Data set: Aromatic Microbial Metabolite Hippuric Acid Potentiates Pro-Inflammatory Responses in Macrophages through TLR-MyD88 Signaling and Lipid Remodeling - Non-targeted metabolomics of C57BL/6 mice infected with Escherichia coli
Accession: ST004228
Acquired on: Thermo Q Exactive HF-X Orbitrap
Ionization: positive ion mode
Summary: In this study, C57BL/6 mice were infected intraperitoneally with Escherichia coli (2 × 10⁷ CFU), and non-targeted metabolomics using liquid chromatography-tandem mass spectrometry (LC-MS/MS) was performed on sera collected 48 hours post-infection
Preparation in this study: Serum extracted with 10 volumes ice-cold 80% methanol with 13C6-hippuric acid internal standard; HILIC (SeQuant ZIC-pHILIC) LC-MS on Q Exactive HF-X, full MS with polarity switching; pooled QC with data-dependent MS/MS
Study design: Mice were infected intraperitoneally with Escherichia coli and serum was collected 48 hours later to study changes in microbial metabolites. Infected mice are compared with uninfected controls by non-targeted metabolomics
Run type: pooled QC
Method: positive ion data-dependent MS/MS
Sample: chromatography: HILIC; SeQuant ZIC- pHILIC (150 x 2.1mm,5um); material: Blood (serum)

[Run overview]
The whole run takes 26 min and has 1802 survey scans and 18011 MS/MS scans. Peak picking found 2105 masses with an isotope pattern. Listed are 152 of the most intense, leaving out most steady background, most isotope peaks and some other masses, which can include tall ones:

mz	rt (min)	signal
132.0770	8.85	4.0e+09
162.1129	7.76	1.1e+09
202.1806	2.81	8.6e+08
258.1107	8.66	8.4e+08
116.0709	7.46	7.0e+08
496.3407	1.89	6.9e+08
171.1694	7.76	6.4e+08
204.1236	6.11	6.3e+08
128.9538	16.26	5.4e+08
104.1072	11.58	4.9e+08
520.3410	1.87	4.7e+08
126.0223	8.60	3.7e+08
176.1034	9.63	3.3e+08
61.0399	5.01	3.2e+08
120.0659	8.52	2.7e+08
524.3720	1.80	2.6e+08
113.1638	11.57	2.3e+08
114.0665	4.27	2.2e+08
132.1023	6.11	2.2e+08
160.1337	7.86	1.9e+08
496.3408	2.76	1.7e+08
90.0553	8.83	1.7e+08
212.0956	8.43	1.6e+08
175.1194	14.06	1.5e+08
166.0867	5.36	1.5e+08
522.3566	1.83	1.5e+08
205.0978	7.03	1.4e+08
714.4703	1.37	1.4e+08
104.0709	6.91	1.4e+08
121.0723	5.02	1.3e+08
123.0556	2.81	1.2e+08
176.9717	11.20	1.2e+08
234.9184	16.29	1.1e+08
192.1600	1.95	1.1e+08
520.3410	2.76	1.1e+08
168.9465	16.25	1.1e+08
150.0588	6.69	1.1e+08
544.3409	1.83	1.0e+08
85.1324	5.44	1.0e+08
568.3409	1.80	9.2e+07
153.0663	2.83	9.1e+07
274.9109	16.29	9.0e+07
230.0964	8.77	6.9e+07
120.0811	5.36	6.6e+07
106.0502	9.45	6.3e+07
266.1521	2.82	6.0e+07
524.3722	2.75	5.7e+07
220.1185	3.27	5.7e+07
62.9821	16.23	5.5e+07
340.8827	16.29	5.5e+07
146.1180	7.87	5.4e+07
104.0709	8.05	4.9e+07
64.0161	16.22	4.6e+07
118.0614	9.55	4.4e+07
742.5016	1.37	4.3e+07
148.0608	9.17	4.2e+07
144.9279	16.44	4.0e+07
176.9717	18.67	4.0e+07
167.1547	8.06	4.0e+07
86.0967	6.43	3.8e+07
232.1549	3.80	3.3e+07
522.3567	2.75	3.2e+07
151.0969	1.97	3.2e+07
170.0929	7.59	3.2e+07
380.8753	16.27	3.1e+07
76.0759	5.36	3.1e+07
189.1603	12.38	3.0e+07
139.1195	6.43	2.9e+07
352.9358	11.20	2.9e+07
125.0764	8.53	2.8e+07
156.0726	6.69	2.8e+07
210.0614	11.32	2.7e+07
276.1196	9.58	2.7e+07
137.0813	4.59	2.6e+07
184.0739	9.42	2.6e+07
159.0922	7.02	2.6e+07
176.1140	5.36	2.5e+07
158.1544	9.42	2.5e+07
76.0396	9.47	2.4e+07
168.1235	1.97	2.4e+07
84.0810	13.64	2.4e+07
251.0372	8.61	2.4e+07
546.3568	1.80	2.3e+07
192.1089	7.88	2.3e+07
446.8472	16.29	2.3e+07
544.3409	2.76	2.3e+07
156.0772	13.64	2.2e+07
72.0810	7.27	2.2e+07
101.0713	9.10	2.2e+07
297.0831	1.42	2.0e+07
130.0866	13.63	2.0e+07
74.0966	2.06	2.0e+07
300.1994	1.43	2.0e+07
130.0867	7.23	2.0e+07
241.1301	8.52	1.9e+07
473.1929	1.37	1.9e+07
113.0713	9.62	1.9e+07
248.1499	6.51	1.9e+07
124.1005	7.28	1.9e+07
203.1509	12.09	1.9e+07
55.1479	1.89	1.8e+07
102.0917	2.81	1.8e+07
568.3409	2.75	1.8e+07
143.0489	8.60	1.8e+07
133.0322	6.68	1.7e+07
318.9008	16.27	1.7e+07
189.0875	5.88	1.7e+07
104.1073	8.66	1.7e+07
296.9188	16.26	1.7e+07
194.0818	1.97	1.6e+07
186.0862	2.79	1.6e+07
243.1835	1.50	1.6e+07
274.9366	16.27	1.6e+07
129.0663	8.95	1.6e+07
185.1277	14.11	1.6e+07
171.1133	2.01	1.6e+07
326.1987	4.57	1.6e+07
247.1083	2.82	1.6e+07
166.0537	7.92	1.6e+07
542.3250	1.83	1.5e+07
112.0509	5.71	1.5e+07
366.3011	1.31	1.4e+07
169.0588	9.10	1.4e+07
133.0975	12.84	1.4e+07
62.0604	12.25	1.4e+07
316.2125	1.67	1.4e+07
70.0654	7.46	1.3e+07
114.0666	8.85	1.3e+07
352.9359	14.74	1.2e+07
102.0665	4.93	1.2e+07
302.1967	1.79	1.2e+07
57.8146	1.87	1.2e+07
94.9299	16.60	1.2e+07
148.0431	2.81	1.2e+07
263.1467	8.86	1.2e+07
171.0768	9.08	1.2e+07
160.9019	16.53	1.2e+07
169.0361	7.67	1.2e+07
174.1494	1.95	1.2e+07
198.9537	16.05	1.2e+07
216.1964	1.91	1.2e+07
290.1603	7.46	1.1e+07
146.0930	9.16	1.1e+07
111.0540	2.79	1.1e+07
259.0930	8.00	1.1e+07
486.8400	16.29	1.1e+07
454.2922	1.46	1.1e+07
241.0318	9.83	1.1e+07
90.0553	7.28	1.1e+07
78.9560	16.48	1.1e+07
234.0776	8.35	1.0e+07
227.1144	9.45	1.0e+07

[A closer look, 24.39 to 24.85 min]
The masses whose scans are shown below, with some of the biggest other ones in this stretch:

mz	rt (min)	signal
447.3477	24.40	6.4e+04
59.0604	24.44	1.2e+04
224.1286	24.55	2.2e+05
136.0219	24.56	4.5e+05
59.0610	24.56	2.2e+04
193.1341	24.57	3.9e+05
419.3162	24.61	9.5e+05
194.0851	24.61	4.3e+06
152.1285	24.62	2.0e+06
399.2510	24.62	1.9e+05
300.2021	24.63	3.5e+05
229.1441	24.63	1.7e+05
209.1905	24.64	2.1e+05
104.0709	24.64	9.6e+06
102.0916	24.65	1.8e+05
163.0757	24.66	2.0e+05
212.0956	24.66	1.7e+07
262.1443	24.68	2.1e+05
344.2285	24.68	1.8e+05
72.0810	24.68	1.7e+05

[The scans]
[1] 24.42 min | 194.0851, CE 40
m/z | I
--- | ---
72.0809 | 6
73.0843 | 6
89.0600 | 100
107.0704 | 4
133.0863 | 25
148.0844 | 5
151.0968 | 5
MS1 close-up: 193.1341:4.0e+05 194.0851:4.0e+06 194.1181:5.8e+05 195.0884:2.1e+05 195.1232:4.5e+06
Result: Tentative composition C7H16NO3S+. Estimated probability 0.73.
Assigned peaks:
- m/z 72.0809 C4H10N+
- m/z 89.0600 C4H9O2+
- m/z 107.0704 C4H11O3+
- m/z 133.0863 C6H13O3+

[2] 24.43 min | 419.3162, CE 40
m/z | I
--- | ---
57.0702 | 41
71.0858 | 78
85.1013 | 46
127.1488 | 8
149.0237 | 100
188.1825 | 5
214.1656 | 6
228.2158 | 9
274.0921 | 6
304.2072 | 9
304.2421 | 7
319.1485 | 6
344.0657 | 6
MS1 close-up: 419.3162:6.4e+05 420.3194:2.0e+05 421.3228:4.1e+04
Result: C26H43O4+; most likely C26H42O4 as [M+H]+. No structure assigned. Estimated probability 0.96. Class: Benzene and substituted derivatives.
Assigned peaks:
- m/z 57.0702 C4H9+
- m/z 71.0858 C5H11+
- m/z 85.1013 C6H13+
- m/z 127.1488 C9H19+
- m/z 149.0237 C8H5O3+

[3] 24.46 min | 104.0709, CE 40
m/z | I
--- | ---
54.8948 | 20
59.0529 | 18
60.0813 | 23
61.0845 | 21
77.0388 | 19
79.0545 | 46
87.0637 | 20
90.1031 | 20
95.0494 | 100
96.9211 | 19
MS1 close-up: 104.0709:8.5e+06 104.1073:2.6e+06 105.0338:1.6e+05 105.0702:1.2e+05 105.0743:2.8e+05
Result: Tentative composition C4H10NO2+. Much of the strong signal is not assigned to this ion.

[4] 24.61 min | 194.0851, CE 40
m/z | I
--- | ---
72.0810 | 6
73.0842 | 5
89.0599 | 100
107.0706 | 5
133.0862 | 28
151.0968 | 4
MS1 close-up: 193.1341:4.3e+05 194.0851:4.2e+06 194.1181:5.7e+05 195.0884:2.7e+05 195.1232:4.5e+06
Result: Tentative composition C7H16NO3S+. Estimated probability 0.73.
Assigned peaks:
- m/z 72.0810 C4H10N+
- m/z 89.0599 C4H9O2+
- m/z 107.0706 C4H11O3+
- m/z 133.0862 C6H13O3+

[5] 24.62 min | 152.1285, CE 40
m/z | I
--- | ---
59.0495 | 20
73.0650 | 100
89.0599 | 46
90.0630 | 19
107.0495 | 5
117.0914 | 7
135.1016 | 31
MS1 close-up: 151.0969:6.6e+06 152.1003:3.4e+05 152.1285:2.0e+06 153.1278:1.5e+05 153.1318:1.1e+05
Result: C6H18NO3+; most likely C6H14O3 as [M+NH4]+. No structure assigned. Estimated probability 0.97.
Chance of each structure for C6H14O3 [M+NH4]+:
- 2-(2-Ethoxyethoxy)ethanol, CCOCCOCCO: 60%
- not listed: 40%
Assigned peaks:
- m/z 59.0495 C3H7O+
- m/z 73.0650 C4H9O+
- m/z 89.0599 C4H9O2+
- m/z 117.0914 C6H13O2+
- m/z 135.1016 C6H15O3+

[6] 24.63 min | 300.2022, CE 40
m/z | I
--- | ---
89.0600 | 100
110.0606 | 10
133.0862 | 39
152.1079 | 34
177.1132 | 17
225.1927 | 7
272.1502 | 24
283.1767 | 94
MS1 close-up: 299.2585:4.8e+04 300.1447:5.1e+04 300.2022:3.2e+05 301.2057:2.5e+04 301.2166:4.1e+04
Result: Ion formula C12H30NO7+; adduct and structure open. Estimated probability 0.99. Class: Organooxygen compounds.
Assigned peaks:
- m/z 89.0600 C4H9O2+
- m/z 133.0862 C6H13O3+
- m/z 152.1079 C9H14NO+
- m/z 283.1767 C12H27O7+

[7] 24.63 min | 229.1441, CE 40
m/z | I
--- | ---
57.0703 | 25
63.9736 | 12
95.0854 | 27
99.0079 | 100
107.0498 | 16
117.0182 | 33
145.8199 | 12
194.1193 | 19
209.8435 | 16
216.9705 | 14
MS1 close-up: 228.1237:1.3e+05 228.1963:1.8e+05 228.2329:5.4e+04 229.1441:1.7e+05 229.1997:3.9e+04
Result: C12H21O4+; most likely C12H20O4 as [M+H]+. No structure assigned. Estimated probability 0.95. Class: Fatty Acyls.
Chance of each structure for C12H20O4 [M+H]+:
- bis(2-methylpropyl) (E)-but-2-enedioate, CC(C)COC(=O)C=CC(=O)OCC(C)C: 19%
- Dibutyl maleate, CCCCOC(=O)C=CC(=O)OCCCC: 10%
- bis(2-methylpropyl) 2-methylidenepropanedioate, C=C(C(=O)OCC(C)C)C(=O)OCC(C)C: 4%
- not listed: 67%
Assigned peaks:
- m/z 57.0703 C4H9+
- m/z 95.0854 C7H11+
- m/z 99.0079 C4H3O3+
- m/z 107.0498 C7H7O+
- m/z 117.0182 C4H5O4+

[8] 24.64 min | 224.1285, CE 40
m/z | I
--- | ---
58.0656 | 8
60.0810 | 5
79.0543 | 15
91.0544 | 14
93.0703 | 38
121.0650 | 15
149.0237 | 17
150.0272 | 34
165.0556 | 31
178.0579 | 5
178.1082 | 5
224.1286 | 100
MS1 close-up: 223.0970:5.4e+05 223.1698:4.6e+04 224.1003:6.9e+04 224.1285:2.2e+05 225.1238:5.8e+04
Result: Ion formula C12H18NO3+; adduct and structure open. Estimated probability 1.00.
Chance of each structure for C12H18NO3 [M]+:
- tyrosine betaine, C[N+](C)(C)C(Cc1ccc(O)cc1)C(=O)O: 10%
- C[N+](C)(C)CC(OC(=O)O)c1ccccc1 (in silico): 5%
- not listed: 85%
Assigned peaks:
- m/z 58.0656 C3H8N+
- m/z 60.0810 C3H10N+
- m/z 79.0543 C6H7+
- m/z 91.0544 C7H7+
- m/z 93.0703 C7H9+
- m/z 121.0650 C8H9O+
- m/z 165.0556 C9H9O3+
- m/z 224.1286 C12H18NO3+ precursor

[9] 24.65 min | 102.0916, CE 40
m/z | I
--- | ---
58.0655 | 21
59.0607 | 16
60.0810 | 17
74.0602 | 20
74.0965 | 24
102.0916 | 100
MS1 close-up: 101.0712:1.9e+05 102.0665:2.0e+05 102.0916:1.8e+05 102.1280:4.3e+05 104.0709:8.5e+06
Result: Ion formula C5H12NO+; adduct and structure open. Estimated probability 1.00.
Assigned peaks:
- m/z 58.0655 C3H8N+
- m/z 60.0810 C3H10N+
- m/z 74.0602 C3H8NO+
- m/z 74.0965 C4H12N+
- m/z 102.0916 C5H12NO+ precursor

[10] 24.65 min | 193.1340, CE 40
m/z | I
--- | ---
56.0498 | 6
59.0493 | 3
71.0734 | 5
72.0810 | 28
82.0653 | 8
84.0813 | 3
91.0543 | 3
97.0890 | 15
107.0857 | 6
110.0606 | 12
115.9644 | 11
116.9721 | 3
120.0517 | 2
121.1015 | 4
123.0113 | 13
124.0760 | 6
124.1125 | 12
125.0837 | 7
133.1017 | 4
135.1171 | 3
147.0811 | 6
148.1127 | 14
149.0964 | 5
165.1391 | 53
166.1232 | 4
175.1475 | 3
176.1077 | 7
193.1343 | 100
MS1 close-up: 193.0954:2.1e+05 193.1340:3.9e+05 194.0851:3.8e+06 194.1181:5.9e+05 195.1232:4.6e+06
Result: Ion formula C11H17N2O+; adduct and structure open. Estimated probability 0.94.
Assigned peaks:
- m/z 56.0498 C3H6N+
- m/z 59.0493 C3H7O+
- m/z 72.0810 C4H10N+
- m/z 82.0653 C5H8N+
- m/z 84.0813 C5H10N+
- m/z 91.0543 C7H7+
- m/z 107.0857 C8H11+
- m/z 110.0606 C6H8NO+
- m/z 121.1015 C9H13+
- m/z 124.0760 C7H10NO+
- m/z 124.1125 C8H14N+
- m/z 133.1017 C10H13+
- m/z 135.1171 C10H15+
- m/z 147.0811 C10H11O+
- m/z 148.1127 C10H14N+
- m/z 149.0964 C10H13O+
- m/z 165.1391 C10H17N2+
- m/z 166.1232 C10H16NO+
- m/z 176.1077 C11H14NO+
- m/z 193.1343 C11H17N2O+ precursor

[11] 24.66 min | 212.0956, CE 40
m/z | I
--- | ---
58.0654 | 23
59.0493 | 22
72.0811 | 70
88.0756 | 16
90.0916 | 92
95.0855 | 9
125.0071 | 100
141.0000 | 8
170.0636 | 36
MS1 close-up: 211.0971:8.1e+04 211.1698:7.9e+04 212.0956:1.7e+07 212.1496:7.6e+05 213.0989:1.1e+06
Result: C7H18NO4S+; most likely C7H17NO4S as [M+H]+. No structure assigned. Estimated probability 0.74. Class: Organic sulfonic acids and derivatives.
Chance of each structure for C7H17NO4S [M+H]+:
- C[N+](C)(CCO)CCCS(=O)(=O)[O-]: 34%
- CCN(CCO)CCCS(=O)(=O)O (in silico): 4%
- not listed: 62%
Assigned peaks:
- m/z 58.0654 C3H8N+
- m/z 59.0493 C3H7O+
- m/z 72.0811 C4H10N+
- m/z 88.0756 C4H10NO+
- m/z 90.0916 C4H12NO+
- m/z 95.0855 C7H11+

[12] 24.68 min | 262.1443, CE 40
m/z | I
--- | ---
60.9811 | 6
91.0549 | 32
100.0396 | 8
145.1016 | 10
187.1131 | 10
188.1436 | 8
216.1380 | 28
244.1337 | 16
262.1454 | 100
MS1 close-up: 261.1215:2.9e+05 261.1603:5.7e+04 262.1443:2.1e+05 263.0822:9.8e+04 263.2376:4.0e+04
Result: C15H20NO3+; most likely C15H19NO3 as [M+H]+. No structure assigned. Estimated probability 0.91.
Assigned peaks:
- m/z 91.0549 C7H7+
- m/z 100.0396 C4H6NO2+
- m/z 145.1016 C11H13+
- m/z 187.1131 C13H15O+
- m/z 188.1436 C13H18N+
- m/z 216.1380 C14H18NO+
- m/z 244.1337 C15H18NO2+
- m/z 262.1454 C15H20NO3+ precursor

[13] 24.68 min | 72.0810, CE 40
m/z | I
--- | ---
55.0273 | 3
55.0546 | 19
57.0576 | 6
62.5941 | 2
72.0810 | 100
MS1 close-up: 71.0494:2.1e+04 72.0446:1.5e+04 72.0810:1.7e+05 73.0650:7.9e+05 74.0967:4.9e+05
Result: Ion formula C4H10N+; adduct and structure open. Estimated probability 1.00.
Assigned peaks:
- m/z 55.0546 C4H7+
- m/z 72.0810 C4H10N+ precursor

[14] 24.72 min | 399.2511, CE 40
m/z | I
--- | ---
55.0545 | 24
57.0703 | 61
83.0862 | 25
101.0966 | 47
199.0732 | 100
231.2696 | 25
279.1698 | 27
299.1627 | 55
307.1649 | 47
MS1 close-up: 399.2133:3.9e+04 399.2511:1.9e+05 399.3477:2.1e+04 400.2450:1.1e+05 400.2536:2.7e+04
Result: [M+H]+ of C18H39O7P: Tri(butoxyethyl)phosphate, CCCCOCCOP(=O)(OCCOCCCC)OCCOCCCC, or an isomer much like it. Estimated probability 0.92. Class: Organic phosphoric acids and derivatives.
Chance of each structure for C18H39O7P [M+H]+:
- Tri(butoxyethyl)phosphate, CCCCOCCOP(=O)(OCCOCCCC)OCCOCCCC: 46%
- not listed: 54%
Assigned peaks:
- m/z 55.0545 C4H7+
- m/z 57.0703 C4H9+
- m/z 83.0862 C6H11+
- m/z 101.0966 C6H13O+
- m/z 199.0732 C6H16O5P+
- m/z 299.1627 C12H28O6P+

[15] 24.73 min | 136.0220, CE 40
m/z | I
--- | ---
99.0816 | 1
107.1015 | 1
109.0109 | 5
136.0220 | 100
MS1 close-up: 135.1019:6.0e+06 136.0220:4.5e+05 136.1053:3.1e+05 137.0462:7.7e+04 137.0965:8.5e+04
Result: Tentative composition C7H6NS+. Estimated probability 0.82.
Assigned peaks:
- m/z 109.0109 C6H5S+
- m/z 136.0220 C7H6NS+ precursor

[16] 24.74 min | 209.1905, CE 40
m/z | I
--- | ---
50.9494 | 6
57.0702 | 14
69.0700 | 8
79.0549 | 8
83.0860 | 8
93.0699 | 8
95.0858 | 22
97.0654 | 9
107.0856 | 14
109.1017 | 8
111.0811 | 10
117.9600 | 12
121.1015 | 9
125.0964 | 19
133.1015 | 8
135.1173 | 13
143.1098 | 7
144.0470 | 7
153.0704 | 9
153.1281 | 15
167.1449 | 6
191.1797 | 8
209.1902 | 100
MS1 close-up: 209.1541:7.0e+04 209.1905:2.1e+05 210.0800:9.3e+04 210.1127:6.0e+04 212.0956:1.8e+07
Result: Ion formula C14H25O+; adduct and structure open. Estimated probability 1.00.
Assigned peaks:
- m/z 57.0702 C4H9+
- m/z 69.0700 C5H9+
- m/z 79.0549 C6H7+
- m/z 83.0860 C6H11+
- m/z 93.0699 C7H9+
- m/z 95.0858 C7H11+
- m/z 97.0654 C6H9O+
- m/z 107.0856 C8H11+
- m/z 109.1017 C8H13+
- m/z 111.0811 C7H11O+
- m/z 121.1015 C9H13+
- m/z 125.0964 C8H13O+
- m/z 135.1173 C10H15+
- m/z 153.1281 C10H17O+
- m/z 191.1797 C14H23+
- m/z 209.1902 C14H25O+ precursor

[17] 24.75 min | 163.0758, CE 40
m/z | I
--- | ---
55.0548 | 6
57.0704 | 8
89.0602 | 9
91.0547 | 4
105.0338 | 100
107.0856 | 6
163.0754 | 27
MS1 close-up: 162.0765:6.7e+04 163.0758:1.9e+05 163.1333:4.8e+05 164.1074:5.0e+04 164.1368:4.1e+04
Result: Ion formula C10H11O2+; adduct and structure open. Estimated probability 1.00.
Chance of each structure for C10H10O2 [M+H]+:
- Allyl benzoate, C=CCOC(=O)c1ccccc1: 20%
- Benzoylacetone, CC(=O)CC(=O)c1ccccc1: 10%
- cyclopropyl benzoate, O=C(OC1CC1)c1ccccc1: 6%
- not listed: 64%
Assigned peaks:
- m/z 55.0548 C4H7+
- m/z 91.0547 C7H7+
- m/z 105.0338 C7H5O+
- m/z 107.0856 C8H11+
- m/z 163.0754 C10H11O2+ precursor

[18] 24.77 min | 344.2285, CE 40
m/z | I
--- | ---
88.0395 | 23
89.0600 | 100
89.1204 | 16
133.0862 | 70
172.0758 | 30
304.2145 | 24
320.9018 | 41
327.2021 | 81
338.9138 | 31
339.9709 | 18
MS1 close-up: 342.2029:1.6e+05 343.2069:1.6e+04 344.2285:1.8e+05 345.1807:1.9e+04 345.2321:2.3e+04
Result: Ion formula C14H34NO8+; adduct and structure open. Estimated probability 0.92.
Assigned peaks:
- m/z 89.0600 C4H9O2+
- m/z 133.0862 C6H13O3+
- m/z 327.2021 C14H31O8+

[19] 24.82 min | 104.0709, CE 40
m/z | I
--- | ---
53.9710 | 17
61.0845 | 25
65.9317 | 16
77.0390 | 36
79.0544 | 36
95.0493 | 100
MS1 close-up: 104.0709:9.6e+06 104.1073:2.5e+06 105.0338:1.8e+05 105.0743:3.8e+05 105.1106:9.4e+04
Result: Tentative composition C4H10NO2+. Much of the strong signal is not assigned to this ion.

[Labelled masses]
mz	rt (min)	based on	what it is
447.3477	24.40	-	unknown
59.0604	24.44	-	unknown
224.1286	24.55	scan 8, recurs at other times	C12H18NO3+ (perhaps background, or a peak's tail)
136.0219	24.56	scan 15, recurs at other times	tentatively C7H6NS+ (perhaps background, or a peak's tail)
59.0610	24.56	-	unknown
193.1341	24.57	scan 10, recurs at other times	C11H17N2O+ (perhaps background, or a peak's tail)
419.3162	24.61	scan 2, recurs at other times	probably C26H42O4 [M+H]+ (perhaps background, or a peak's tail)
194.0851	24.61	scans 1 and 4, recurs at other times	tentatively C7H16NO3S+ (perhaps background, or a peak's tail)
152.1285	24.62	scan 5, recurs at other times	probably C6H14O3 [M+NH4]+ (perhaps background, or a peak's tail)
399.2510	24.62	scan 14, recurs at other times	Tri(butoxyethyl)phosphate or an isomer, C18H39O7P [M+H]+, usually a lab contaminant (perhaps background, or a peak's tail)
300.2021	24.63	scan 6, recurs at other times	C12H30NO7+ (perhaps background, or a peak's tail)
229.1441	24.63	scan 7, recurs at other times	probably C12H20O4 [M+H]+ (perhaps background, or a peak's tail)
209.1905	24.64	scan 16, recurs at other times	C14H25O+ (perhaps background, or a peak's tail)
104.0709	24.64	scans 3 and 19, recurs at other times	tentatively C4H10NO2+ (the spectrum may be mixed) (perhaps background, or a peak's tail)
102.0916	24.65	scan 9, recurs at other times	C5H12NO+ (perhaps background, or a peak's tail)
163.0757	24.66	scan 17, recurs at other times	C10H11O2+ (perhaps background, or a peak's tail)
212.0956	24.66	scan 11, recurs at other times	probably C7H17NO4S [M+H]+ (perhaps background, or a peak's tail)
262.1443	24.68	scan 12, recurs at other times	probably C15H19NO3 [M+H]+ (perhaps background, or a peak's tail)
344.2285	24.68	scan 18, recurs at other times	C14H34NO8+ (perhaps background, or a peak's tail)
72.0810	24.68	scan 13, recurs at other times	C4H10N+ (perhaps background, or a peak's tail)